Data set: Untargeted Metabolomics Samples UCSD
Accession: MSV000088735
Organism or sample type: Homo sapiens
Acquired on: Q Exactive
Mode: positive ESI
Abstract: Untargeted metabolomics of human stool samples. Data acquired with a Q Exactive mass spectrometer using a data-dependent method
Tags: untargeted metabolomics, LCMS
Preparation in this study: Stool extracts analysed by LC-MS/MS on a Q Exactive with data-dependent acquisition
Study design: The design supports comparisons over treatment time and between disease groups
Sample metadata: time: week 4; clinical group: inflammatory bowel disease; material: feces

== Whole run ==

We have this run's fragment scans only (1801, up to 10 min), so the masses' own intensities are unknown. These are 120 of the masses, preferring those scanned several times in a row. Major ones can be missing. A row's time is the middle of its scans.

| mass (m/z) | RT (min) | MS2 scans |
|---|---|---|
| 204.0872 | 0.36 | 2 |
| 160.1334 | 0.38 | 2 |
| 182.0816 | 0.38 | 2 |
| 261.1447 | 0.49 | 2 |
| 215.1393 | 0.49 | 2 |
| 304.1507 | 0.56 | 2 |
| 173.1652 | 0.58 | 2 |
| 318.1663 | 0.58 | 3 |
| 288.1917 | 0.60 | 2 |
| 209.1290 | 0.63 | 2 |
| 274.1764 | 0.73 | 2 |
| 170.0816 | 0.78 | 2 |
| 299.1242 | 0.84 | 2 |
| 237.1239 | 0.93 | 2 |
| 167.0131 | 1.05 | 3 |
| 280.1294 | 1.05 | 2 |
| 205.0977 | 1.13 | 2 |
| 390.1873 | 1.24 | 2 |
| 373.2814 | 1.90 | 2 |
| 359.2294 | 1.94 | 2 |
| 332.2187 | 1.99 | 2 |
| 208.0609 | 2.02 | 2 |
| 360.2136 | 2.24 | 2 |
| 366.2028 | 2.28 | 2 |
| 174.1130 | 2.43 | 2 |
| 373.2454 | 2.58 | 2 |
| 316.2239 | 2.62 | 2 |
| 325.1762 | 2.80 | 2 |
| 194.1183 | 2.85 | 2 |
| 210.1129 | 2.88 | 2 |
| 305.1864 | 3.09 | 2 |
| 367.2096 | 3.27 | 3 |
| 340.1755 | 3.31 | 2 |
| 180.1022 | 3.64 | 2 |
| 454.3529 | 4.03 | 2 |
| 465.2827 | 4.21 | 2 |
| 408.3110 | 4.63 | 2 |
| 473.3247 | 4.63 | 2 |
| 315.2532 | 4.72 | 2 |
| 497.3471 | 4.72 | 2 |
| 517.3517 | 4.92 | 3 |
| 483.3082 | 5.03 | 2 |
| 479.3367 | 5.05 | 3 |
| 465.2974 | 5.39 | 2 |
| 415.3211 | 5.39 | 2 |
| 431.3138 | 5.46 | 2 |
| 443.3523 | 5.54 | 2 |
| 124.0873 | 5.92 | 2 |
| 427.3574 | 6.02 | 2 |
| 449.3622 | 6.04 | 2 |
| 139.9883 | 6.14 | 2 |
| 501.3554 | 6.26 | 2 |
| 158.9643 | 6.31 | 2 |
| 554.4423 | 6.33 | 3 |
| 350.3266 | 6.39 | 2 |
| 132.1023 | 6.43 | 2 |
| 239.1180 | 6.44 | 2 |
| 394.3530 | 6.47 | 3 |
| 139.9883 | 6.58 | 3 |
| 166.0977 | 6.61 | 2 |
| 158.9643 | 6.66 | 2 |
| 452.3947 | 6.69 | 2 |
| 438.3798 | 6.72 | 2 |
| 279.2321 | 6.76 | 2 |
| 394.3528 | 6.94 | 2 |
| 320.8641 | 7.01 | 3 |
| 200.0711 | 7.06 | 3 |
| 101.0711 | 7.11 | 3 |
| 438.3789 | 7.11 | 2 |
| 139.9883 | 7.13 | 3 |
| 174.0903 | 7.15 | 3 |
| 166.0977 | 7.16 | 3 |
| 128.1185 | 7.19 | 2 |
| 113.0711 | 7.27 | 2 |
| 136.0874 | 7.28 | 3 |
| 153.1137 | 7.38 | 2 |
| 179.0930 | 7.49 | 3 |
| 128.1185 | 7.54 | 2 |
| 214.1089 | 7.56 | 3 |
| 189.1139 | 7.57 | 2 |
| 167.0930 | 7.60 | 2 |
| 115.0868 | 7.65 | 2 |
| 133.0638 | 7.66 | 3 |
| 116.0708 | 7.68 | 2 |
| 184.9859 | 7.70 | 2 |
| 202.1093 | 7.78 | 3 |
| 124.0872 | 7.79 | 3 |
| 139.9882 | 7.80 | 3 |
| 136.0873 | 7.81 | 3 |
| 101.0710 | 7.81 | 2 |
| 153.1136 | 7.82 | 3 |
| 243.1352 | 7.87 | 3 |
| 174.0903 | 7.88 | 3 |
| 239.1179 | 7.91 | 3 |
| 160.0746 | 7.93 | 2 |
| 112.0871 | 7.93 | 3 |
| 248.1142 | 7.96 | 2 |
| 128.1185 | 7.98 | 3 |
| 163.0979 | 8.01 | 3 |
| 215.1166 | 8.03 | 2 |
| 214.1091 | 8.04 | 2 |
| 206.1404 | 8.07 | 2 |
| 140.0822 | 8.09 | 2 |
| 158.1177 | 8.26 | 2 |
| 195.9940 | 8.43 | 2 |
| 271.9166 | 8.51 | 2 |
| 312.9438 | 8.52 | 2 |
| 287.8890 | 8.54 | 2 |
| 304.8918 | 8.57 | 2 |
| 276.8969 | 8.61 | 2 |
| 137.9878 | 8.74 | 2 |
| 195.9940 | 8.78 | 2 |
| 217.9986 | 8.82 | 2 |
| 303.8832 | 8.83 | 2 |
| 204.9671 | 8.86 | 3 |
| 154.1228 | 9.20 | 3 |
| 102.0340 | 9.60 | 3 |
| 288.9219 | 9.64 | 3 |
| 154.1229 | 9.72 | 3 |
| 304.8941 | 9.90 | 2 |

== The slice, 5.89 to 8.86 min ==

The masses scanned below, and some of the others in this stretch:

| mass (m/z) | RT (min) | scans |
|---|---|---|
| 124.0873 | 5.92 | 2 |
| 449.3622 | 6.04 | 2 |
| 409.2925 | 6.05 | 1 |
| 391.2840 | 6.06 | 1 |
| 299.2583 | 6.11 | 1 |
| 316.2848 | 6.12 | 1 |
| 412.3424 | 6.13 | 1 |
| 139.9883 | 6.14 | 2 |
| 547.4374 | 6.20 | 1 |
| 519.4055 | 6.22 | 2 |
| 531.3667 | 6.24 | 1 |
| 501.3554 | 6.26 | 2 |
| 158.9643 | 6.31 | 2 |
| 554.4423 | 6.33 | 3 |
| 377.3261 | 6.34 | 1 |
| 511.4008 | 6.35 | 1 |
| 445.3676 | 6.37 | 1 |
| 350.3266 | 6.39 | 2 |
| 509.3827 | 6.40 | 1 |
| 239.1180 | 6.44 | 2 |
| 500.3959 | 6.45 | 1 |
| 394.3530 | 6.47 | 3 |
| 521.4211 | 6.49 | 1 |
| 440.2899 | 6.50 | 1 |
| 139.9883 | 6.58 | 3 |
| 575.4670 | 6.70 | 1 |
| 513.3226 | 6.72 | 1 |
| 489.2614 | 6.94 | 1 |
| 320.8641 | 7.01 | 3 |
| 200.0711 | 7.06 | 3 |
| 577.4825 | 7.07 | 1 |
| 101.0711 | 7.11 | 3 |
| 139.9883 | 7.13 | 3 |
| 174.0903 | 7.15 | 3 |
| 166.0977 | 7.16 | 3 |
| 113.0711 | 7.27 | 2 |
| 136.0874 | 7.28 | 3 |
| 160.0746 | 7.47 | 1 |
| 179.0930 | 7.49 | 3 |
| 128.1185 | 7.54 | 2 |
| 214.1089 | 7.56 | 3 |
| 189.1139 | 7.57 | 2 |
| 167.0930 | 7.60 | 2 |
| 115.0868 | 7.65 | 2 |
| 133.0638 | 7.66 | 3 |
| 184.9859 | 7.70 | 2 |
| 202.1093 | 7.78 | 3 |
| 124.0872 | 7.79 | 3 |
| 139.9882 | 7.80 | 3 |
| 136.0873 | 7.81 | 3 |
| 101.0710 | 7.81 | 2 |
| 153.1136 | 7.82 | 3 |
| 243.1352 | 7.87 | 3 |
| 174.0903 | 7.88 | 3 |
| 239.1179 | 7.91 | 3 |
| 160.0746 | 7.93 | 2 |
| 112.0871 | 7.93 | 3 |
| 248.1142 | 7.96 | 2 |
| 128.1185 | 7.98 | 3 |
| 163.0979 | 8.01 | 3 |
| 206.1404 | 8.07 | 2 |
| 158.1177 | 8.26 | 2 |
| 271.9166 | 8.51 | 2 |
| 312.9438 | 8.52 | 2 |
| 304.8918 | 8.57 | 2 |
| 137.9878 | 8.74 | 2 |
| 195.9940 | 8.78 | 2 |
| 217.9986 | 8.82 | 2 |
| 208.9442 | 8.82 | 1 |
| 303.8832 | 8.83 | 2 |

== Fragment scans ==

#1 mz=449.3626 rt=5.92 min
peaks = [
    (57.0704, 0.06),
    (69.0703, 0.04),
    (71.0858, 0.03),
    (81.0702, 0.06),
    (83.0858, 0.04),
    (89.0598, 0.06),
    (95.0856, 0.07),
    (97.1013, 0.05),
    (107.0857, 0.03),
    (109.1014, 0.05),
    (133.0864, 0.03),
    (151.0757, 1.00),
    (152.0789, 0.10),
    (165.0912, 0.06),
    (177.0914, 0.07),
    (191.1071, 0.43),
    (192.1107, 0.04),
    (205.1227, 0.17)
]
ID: Best ion formula, uncertain: C28H49O4+. Estimated probability 0.69.
Peaks: 205.1227 C13H17O2+; 191.1071 C12H15O2+; 177.0914 C11H13O2+; 165.0912 C10H13O2+; 151.0757 C9H11O2+; 109.1014 C8H13+; 97.1013 C7H13+; 95.0856 C7H11+; 81.0702 C6H9+; 57.0704 C4H9+

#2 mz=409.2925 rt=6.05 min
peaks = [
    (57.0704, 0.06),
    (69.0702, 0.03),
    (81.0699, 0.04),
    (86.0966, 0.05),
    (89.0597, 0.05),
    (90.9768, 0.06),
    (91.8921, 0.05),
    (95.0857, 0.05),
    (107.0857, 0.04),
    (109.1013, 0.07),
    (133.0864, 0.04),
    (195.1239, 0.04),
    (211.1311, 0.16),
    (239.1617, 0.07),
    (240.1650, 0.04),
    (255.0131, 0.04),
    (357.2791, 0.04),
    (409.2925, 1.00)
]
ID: Low-mass fragments fit 133.0864 C6H13O3+, 109.1013 C8H13+, 107.0857 C8H11+, 95.0857 C7H11+, 89.0597 C4H9O2+, 86.0966 C5H12N+, 81.0699 C6H9+, 69.0702 C5H9+, 57.0704 C4H9+.

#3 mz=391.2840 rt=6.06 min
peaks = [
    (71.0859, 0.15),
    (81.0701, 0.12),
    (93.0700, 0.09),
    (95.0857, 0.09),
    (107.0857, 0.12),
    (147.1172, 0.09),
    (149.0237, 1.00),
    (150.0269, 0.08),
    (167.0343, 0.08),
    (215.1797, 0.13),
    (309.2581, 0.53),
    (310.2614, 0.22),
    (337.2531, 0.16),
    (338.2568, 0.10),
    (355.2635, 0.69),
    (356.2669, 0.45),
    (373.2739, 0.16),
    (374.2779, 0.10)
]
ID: Ion formula C24H39O4+; adduct and structure open. Estimated probability 1.00.
Peaks: 373.2739 C24H37O3+; 355.2635 C24H35O2+; 337.2531 C24H33O+; 309.2581 C23H33+; 215.1797 C16H23+; 167.0343 C8H7O4+; 149.0237 C8H5O3+; 147.1172 C11H15+; 107.0857 C8H11+; 95.0857 C7H11+; 93.0700 C7H9+; 81.0701 C6H9+; 71.0859 C5H11+

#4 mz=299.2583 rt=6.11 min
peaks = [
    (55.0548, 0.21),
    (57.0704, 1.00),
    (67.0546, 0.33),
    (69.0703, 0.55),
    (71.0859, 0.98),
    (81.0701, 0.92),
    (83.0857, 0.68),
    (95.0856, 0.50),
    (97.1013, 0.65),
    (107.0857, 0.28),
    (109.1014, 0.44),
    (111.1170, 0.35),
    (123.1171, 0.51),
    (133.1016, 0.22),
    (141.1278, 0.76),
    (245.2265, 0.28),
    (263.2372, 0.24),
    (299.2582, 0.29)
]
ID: Ion formula C18H35O3+; adduct and structure open. Estimated probability 1.00.
Peaks: 299.2582 C18H35O3+ (precursor); 263.2372 C18H31O+; 245.2265 C18H29+; 141.1278 C9H17O+; 133.1016 C10H13+; 123.1171 C9H15+; 111.1170 C8H15+; 109.1014 C8H13+; 107.0857 C8H11+; 97.1013 C7H13+; 95.0856 C7H11+; 83.0857 C6H11+; 81.0701 C6H9+; 71.0859 C5H11+; 69.0703 C5H9+; 67.0546 C5H7+; 57.0704 C4H9+; 55.0548 C4H7+

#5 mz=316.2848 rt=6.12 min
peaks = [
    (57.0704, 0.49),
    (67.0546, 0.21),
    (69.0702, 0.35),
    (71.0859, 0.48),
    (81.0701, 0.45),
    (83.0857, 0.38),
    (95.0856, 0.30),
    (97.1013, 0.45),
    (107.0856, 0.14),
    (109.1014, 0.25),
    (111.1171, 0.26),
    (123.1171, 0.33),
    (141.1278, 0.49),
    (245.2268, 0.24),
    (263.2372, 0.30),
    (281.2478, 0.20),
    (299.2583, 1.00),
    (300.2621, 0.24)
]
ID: Ion formula C18H38NO3+; adduct and structure open. Estimated probability 1.00.
Peaks: 299.2583 C18H35O3+; 281.2478 C18H33O2+; 263.2372 C18H31O+; 245.2268 C18H29+; 141.1278 C9H17O+; 123.1171 C9H15+; 111.1171 C8H15+; 109.1014 C8H13+; 107.0856 C8H11+; 97.1013 C7H13+; 95.0856 C7H11+; 83.0857 C6H11+; 81.0701 C6H9+; 71.0859 C5H11+; 69.0702 C5H9+; 67.0546 C5H7+; 57.0704 C4H9+

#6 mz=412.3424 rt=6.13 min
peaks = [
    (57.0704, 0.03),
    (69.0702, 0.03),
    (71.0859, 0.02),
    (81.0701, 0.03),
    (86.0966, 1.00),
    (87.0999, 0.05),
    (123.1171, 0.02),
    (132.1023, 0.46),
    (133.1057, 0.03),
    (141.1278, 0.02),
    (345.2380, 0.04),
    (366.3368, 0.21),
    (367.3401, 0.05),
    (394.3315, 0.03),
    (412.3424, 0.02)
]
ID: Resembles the [M+H]+ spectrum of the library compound (CCCCCCCCCCCCCCC(=O)NC(CC(C)C)C(=O)O, m/z 356.3159); the precursor differs by +C3H4O. So [M+H]+ of C24H45NO4. The link is tentative.
Peaks: 412.3424 C24H46NO4+ (precursor); 366.3368 C23H44NO2+; 141.1278 C9H17O+; 132.1023 C6H14NO2+; 123.1171 C9H15+; 86.0966 C5H12N+; 81.0701 C6H9+; 71.0859 C5H11+; 69.0702 C5H9+; 57.0704 C4H9+

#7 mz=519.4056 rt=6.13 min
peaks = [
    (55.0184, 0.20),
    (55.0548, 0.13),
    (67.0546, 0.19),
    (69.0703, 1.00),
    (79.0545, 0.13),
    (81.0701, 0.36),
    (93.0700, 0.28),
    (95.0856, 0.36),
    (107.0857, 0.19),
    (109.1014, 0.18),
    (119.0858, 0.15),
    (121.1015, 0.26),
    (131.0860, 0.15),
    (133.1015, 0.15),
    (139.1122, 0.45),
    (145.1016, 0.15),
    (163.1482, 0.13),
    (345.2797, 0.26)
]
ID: Best ion formula, uncertain: C32H55O5+. Estimated probability 0.74.
Peaks: 345.2797 C23H37O2+; 163.1482 C12H19+; 145.1016 C11H13+; 139.1122 C9H15O+; 133.1015 C10H13+; 131.0860 C10H11+; 121.1015 C9H13+; 119.0858 C9H11+; 109.1014 C8H13+; 107.0857 C8H11+; 95.0856 C7H11+; 93.0700 C7H9+; 81.0701 C6H9+; 79.0545 C6H7+; 69.0703 C5H9+; 67.0546 C5H7+; 55.0548 C4H7+; 55.0184 C3H3O+

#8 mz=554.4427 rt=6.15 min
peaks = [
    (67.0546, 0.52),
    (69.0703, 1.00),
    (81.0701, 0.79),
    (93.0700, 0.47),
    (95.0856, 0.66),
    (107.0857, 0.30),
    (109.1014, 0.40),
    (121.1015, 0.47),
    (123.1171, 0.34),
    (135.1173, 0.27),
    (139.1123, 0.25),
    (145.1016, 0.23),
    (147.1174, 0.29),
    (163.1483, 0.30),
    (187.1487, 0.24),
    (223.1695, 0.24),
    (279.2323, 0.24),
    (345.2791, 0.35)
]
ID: Ion C32H60NO6+, likely [M+NH4]+ of C32H56O6; structure open. Estimated probability 0.88.
Peaks: 279.2323 C18H31O2+; 223.1695 C14H23O2+; 187.1487 C14H19+; 163.1483 C12H19+; 147.1174 C11H15+; 145.1016 C11H13+; 139.1123 C9H15O+; 135.1173 C10H15+; 123.1171 C9H15+; 121.1015 C9H13+; 109.1014 C8H13+; 107.0857 C8H11+; 95.0856 C7H11+; 93.0700 C7H9+; 81.0701 C6H9+; 69.0703 C5H9+; 67.0546 C5H7+

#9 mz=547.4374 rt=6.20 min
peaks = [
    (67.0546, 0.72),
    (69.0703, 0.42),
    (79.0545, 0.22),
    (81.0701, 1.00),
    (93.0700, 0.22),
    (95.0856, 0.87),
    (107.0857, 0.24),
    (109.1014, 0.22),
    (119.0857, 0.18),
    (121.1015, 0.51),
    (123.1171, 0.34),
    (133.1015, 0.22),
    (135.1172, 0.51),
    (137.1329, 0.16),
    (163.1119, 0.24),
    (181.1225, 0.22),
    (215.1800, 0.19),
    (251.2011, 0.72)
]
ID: Best ion formula, uncertain: C34H59O5+.
Peaks: 251.2011 C16H27O2+; 215.1800 C16H23+; 181.1225 C11H17O2+; 163.1119 C11H15O+; 137.1329 C10H17+; 135.1172 C10H15+; 133.1015 C10H13+; 123.1171 C9H15+; 121.1015 C9H13+; 119.0857 C9H11+; 109.1014 C8H13+; 107.0857 C8H11+; 95.0856 C7H11+; 93.0700 C7H9+; 81.0701 C6H9+; 79.0545 C6H7+; 69.0703 C5H9+; 67.0546 C5H7+

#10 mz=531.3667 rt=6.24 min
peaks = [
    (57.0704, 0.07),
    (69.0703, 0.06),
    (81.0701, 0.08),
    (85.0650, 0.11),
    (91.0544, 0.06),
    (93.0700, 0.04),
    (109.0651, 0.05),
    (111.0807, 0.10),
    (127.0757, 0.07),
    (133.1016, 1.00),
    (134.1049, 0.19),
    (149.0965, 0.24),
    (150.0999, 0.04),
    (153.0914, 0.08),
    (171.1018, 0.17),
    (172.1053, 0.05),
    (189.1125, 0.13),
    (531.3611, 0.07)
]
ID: Best ion formula, uncertain: C30H52NaO6+. This ion alone may not settle the call. Estimated probability 0.83.
Peaks: 531.3611 C30H52NaO6+ (precursor); 189.1125 C9H17O4+; 171.1018 C9H15O3+; 153.0914 C9H13O2+; 149.0965 C10H13O+; 133.1016 C10H13+; 127.0757 C7H11O2+; 111.0807 C7H11O+; 109.0651 C7H9O+; 91.0544 C7H7+; 85.0650 C5H9O+; 81.0701 C6H9+; 69.0703 C5H9+; 57.0704 C4H9+

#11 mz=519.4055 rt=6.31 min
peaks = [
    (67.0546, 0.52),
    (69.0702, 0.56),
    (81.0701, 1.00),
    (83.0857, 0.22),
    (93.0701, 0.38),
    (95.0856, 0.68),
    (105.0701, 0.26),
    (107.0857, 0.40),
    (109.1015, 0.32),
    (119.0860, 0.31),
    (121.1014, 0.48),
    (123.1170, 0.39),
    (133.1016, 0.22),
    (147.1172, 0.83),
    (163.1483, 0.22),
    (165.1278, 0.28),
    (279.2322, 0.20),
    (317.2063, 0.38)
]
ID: Ion C32H55O5+, likely [M+H]+ of C32H54O5; structure open. Estimated probability 0.72.
Peaks: 279.2322 C18H31O2+; 165.1278 C11H17O+; 163.1483 C12H19+; 147.1172 C11H15+; 133.1016 C10H13+; 123.1170 C9H15+; 121.1014 C9H13+; 119.0860 C9H11+; 109.1015 C8H13+; 107.0857 C8H11+; 105.0701 C8H9+; 95.0856 C7H11+; 93.0701 C7H9+; 83.0857 C6H11+; 81.0701 C6H9+; 69.0702 C5H9+; 67.0546 C5H7+

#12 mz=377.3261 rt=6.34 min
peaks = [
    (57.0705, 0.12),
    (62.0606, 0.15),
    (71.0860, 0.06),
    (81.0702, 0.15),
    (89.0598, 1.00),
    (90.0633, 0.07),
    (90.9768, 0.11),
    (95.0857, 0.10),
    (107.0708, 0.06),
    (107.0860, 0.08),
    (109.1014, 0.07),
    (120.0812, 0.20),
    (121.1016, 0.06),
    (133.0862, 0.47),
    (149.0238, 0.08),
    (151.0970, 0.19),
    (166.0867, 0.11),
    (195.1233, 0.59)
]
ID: Low-mass fragments fit 151.0970 C6H15O4+, 133.0862 C6H13O3+, 121.1016 C9H13+, 120.0812 C8H10N+, 109.1014 C8H13+, 107.0860 C8H11+, 107.0708 C4H11O3+, 95.0857 C7H11+, 89.0598 C4H9O2+, 81.0702 C6H9+, 71.0860 C5H11+, 62.0606 C2H8NO+, 57.0705 C4H9+.

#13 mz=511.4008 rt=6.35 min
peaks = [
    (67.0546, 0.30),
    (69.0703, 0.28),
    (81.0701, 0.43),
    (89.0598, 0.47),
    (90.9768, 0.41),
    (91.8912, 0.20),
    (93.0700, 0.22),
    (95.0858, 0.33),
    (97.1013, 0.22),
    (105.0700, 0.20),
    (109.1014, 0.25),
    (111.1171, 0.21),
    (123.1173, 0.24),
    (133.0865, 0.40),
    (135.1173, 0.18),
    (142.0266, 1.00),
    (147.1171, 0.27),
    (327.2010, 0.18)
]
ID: Best ion formula, uncertain: C30H55O6+. Estimated probability 0.61.
Peaks: 147.1171 C11H15+; 142.0266 C6H6O4+•; 135.1173 C10H15+; 123.1173 C9H15+; 111.1171 C8H15+; 109.1014 C8H13+; 105.0700 C8H9+; 97.1013 C7H13+; 95.0858 C7H11+; 93.0700 C7H9+; 81.0701 C6H9+; 69.0703 C5H9+; 67.0546 C5H7+

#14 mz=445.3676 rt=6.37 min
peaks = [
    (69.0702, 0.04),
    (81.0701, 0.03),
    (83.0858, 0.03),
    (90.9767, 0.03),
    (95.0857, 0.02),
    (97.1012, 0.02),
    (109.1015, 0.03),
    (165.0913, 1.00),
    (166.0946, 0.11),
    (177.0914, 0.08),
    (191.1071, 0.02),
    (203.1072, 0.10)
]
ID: Ion formula C29H49O3+; adduct and structure open. Estimated probability 1.00.
Peaks: 203.1072 C13H15O2+; 177.0914 C11H13O2+; 165.0913 C10H13O2+; 69.0702 C5H9+

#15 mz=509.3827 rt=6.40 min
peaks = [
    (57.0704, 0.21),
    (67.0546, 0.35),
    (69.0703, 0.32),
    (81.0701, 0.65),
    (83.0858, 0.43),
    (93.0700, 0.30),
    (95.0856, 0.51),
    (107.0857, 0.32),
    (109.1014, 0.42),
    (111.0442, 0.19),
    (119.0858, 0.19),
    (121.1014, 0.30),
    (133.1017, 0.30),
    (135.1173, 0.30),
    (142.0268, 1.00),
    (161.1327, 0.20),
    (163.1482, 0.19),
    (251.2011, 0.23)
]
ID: Best ion formula, uncertain: C30H53O6+. Estimated probability 0.77.
Peaks: 251.2011 C16H27O2+; 163.1482 C12H19+; 161.1327 C12H17+; 142.0268 C6H6O4+•; 135.1173 C10H15+; 133.1017 C10H13+; 121.1014 C9H13+; 119.0858 C9H11+; 111.0442 C6H7O2+; 109.1014 C8H13+; 107.0857 C8H11+; 95.0856 C7H11+; 93.0700 C7H9+; 83.0858 C6H11+; 81.0701 C6H9+; 69.0703 C5H9+; 67.0546 C5H7+; 57.0704 C4H9+

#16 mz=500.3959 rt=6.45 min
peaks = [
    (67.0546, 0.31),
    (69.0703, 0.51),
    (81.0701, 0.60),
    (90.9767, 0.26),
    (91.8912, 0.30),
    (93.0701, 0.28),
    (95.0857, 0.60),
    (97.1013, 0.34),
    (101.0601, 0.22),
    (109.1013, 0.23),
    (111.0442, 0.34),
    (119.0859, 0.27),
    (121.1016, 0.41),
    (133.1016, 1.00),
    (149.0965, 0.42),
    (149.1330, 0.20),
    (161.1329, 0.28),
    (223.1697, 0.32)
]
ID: Formula candidates: C28H54NO6+ 0.56. If C28H54NO6+: peaks explained: 223.1697 C14H23O2+, 161.1329 C12H17+, 149.1330 C11H17+, 149.0965 C10H13O+, 133.1016 C10H13+, 121.1016 C9H13+, 119.0859 C9H11+, 111.0442 C6H7O2+, 109.1013 C8H13+, 101.0601 C5H9O2+, 97.1013 C7H13+, 95.0857 C7H11+, 93.0701 C7H9+, 81.0701 C6H9+, 69.0703 C5H9+, 67.0546 C5H7+.

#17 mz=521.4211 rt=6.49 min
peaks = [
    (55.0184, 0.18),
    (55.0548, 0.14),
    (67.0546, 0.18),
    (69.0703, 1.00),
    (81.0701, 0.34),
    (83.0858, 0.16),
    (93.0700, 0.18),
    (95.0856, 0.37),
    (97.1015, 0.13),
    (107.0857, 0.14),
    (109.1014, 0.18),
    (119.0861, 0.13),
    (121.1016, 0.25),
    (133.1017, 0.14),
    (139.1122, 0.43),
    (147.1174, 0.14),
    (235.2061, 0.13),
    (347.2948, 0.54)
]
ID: Ion formula C32H57O5+; adduct and structure open. Estimated probability 0.93.
Peaks: 347.2948 C23H39O2+; 235.2061 C16H27O+; 147.1174 C11H15+; 139.1122 C9H15O+; 133.1017 C10H13+; 121.1016 C9H13+; 119.0861 C9H11+; 109.1014 C8H13+; 107.0857 C8H11+; 97.1015 C7H13+; 95.0856 C7H11+; 93.0700 C7H9+; 83.0858 C6H11+; 81.0701 C6H9+; 69.0703 C5H9+; 67.0546 C5H7+; 55.0548 C4H7+; 55.0184 C3H3O+

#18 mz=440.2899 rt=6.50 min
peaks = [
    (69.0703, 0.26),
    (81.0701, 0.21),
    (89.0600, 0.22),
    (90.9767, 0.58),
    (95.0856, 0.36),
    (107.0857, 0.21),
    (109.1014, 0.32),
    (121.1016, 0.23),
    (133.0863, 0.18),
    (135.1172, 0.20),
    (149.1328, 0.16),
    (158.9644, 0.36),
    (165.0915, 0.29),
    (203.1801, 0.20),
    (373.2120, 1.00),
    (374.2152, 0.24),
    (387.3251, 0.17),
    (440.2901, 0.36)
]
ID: Low-mass fragments fit 149.1328 C11H17+, 135.1172 C10H15+, 133.0863 C6H13O3+, 121.1016 C9H13+, 109.1014 C8H13+, 107.0857 C8H11+, 95.0856 C7H11+, 89.0600 C4H9O2+, 81.0701 C6H9+, 69.0703 C5H9+.

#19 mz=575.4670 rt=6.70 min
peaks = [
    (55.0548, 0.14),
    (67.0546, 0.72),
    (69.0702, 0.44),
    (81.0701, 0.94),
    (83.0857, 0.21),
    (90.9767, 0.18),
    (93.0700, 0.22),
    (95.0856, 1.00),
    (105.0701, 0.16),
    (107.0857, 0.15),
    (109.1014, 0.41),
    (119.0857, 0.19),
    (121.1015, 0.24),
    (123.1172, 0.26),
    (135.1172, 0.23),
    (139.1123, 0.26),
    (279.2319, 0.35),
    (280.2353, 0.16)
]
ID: Best ion formula, uncertain: C36H63O5+.
Peaks: 279.2319 C18H31O2+; 139.1123 C9H15O+; 135.1172 C10H15+; 123.1172 C9H15+; 121.1015 C9H13+; 119.0857 C9H11+; 109.1014 C8H13+; 107.0857 C8H11+; 105.0701 C8H9+; 95.0856 C7H11+; 93.0700 C7H9+; 83.0857 C6H11+; 81.0701 C6H9+; 69.0702 C5H9+; 67.0546 C5H7+; 55.0548 C4H7+

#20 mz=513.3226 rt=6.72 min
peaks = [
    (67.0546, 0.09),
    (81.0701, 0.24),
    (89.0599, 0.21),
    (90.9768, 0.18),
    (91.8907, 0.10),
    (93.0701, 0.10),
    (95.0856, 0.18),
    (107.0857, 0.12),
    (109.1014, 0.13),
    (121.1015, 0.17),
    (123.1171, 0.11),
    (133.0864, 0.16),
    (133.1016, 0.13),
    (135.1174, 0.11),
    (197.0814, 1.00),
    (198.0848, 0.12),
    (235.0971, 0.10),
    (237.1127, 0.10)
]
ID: Ion C31H45O6+, likely [M+H]+ of C31H44O6; structure open. Estimated probability 0.74.
Peaks: 237.1127 C13H17O4+; 235.0971 C13H15O4+; 197.0814 C10H13O4+; 135.1174 C10H15+; 133.1016 C10H13+; 123.1171 C9H15+; 121.1015 C9H13+; 109.1014 C8H13+; 107.0857 C8H11+; 95.0856 C7H11+; 93.0701 C7H9+; 81.0701 C6H9+; 67.0546 C5H7+

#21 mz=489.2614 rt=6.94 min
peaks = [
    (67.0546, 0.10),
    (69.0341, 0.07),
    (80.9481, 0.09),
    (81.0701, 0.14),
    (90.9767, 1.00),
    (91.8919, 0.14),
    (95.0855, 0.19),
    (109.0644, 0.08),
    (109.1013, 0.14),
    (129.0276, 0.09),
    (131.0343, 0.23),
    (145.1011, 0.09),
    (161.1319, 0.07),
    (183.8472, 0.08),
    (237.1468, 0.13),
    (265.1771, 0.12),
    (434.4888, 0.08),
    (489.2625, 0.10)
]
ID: Ion formula C29H38NaO5+; adduct and structure open. This ion alone may not settle the call.

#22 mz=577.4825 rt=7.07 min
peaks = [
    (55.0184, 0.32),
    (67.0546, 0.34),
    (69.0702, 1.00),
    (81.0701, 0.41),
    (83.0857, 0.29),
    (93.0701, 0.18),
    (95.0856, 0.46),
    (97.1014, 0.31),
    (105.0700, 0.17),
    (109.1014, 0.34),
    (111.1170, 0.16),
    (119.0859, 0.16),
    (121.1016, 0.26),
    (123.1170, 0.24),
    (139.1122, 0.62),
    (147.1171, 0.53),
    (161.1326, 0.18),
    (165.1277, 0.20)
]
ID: Best ion formula, uncertain: C36H65O5+. The call may need more than this one scan. Estimated probability 0.56.
Peaks: 165.1277 C11H17O+; 161.1326 C12H17+; 147.1171 C11H15+; 139.1122 C9H15O+; 123.1170 C9H15+; 121.1016 C9H13+; 119.0859 C9H11+; 111.1170 C8H15+; 109.1014 C8H13+; 105.0700 C8H9+; 97.1014 C7H13+; 95.0856 C7H11+; 93.0701 C7H9+; 83.0857 C6H11+; 81.0701 C6H9+; 69.0702 C5H9+; 67.0546 C5H7+; 55.0184 C3H3O+

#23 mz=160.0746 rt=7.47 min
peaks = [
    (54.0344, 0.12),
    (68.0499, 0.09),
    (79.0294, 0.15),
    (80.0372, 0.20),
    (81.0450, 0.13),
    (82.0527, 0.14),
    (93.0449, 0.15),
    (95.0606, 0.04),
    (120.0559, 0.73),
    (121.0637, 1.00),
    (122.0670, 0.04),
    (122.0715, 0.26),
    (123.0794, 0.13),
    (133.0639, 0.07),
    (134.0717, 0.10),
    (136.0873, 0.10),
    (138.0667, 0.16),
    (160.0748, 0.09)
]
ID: Low-mass fragments fit 120.0559 C6H6N3+, 93.0449 C5H5N2+, 68.0499 C4H6N+, 54.0344 C3H4N+.

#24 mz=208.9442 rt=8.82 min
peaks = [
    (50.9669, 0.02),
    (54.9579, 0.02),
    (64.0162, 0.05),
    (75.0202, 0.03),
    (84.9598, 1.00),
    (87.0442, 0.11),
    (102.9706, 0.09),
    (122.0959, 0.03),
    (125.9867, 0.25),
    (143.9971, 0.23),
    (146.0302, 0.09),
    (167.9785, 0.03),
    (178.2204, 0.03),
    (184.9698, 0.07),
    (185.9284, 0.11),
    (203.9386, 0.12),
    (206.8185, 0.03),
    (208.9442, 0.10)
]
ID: Reads as inorganic or metal-containing ion. Estimated probability 0.80.

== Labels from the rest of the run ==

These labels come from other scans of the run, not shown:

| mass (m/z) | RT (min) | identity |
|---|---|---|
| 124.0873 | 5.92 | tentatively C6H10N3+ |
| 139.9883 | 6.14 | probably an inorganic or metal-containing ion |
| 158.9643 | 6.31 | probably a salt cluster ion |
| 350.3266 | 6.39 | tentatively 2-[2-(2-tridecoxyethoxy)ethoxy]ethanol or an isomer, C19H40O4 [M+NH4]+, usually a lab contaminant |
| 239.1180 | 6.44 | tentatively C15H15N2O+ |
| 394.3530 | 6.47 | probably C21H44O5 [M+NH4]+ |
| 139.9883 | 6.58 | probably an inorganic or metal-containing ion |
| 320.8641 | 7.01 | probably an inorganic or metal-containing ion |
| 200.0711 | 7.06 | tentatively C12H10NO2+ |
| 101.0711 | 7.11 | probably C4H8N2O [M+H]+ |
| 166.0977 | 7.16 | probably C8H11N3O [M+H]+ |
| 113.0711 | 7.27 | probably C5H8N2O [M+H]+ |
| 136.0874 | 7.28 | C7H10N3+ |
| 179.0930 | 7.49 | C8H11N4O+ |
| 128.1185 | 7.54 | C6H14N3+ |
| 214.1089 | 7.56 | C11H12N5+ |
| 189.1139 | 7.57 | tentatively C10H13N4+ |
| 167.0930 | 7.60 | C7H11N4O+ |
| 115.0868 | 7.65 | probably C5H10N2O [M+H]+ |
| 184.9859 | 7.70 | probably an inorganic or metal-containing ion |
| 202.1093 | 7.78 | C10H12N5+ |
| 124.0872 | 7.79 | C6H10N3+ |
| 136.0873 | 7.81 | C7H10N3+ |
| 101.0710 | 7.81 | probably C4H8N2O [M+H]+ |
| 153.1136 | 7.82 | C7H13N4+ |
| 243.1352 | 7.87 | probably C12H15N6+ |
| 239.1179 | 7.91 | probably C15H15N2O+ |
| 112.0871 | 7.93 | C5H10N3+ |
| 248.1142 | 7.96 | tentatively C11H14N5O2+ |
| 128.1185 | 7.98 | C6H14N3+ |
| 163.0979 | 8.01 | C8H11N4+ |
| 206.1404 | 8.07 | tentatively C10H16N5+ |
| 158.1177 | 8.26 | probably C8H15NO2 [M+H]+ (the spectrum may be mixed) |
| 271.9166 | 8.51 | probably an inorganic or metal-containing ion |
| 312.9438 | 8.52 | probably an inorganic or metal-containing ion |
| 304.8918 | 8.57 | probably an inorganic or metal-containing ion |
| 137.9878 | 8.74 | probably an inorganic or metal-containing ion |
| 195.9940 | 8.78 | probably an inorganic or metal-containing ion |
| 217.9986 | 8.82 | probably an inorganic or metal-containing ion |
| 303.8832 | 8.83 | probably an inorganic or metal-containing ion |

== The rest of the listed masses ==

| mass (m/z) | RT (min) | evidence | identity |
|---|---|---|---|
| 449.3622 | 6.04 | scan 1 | tentatively C28H49O4+ |
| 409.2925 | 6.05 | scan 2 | unknown |
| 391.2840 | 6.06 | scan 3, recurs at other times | C24H39O4+ (perhaps background, or a peak's tail) |
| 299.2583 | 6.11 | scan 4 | C18H35O3+ |
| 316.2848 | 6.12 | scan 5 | C18H38NO3+ |
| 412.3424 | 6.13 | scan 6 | probably C24H45NO4 [M+H]+ |
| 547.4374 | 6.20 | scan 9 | tentatively C34H59O5+ |
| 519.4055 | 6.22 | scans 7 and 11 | probably C32H54O5 [M+H]+ |
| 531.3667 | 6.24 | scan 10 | tentatively C30H52NaO6+ |
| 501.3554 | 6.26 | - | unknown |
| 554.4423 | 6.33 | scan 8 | probably C32H56O6 [M+NH4]+ |
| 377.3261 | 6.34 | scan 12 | unknown |
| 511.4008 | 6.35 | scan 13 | tentatively C30H55O6+ |
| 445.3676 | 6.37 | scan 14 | C29H49O3+ |
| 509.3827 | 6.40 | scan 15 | tentatively C30H53O6+ |
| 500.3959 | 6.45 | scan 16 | unknown |
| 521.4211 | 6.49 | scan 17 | C32H57O5+ |
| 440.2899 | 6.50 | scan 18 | unknown |
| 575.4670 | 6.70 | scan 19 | tentatively C36H63O5+ |
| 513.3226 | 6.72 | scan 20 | probably C31H44O6 [M+H]+ |
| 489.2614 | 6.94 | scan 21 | probably C29H38NaO5+ |
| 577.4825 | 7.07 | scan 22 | tentatively C36H65O5+ |
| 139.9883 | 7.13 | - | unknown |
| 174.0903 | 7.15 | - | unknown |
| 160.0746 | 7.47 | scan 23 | unknown |
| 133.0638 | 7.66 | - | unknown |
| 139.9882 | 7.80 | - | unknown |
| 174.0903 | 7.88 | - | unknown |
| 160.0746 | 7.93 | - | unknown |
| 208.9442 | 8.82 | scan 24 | probably an inorganic or metal-containing ion |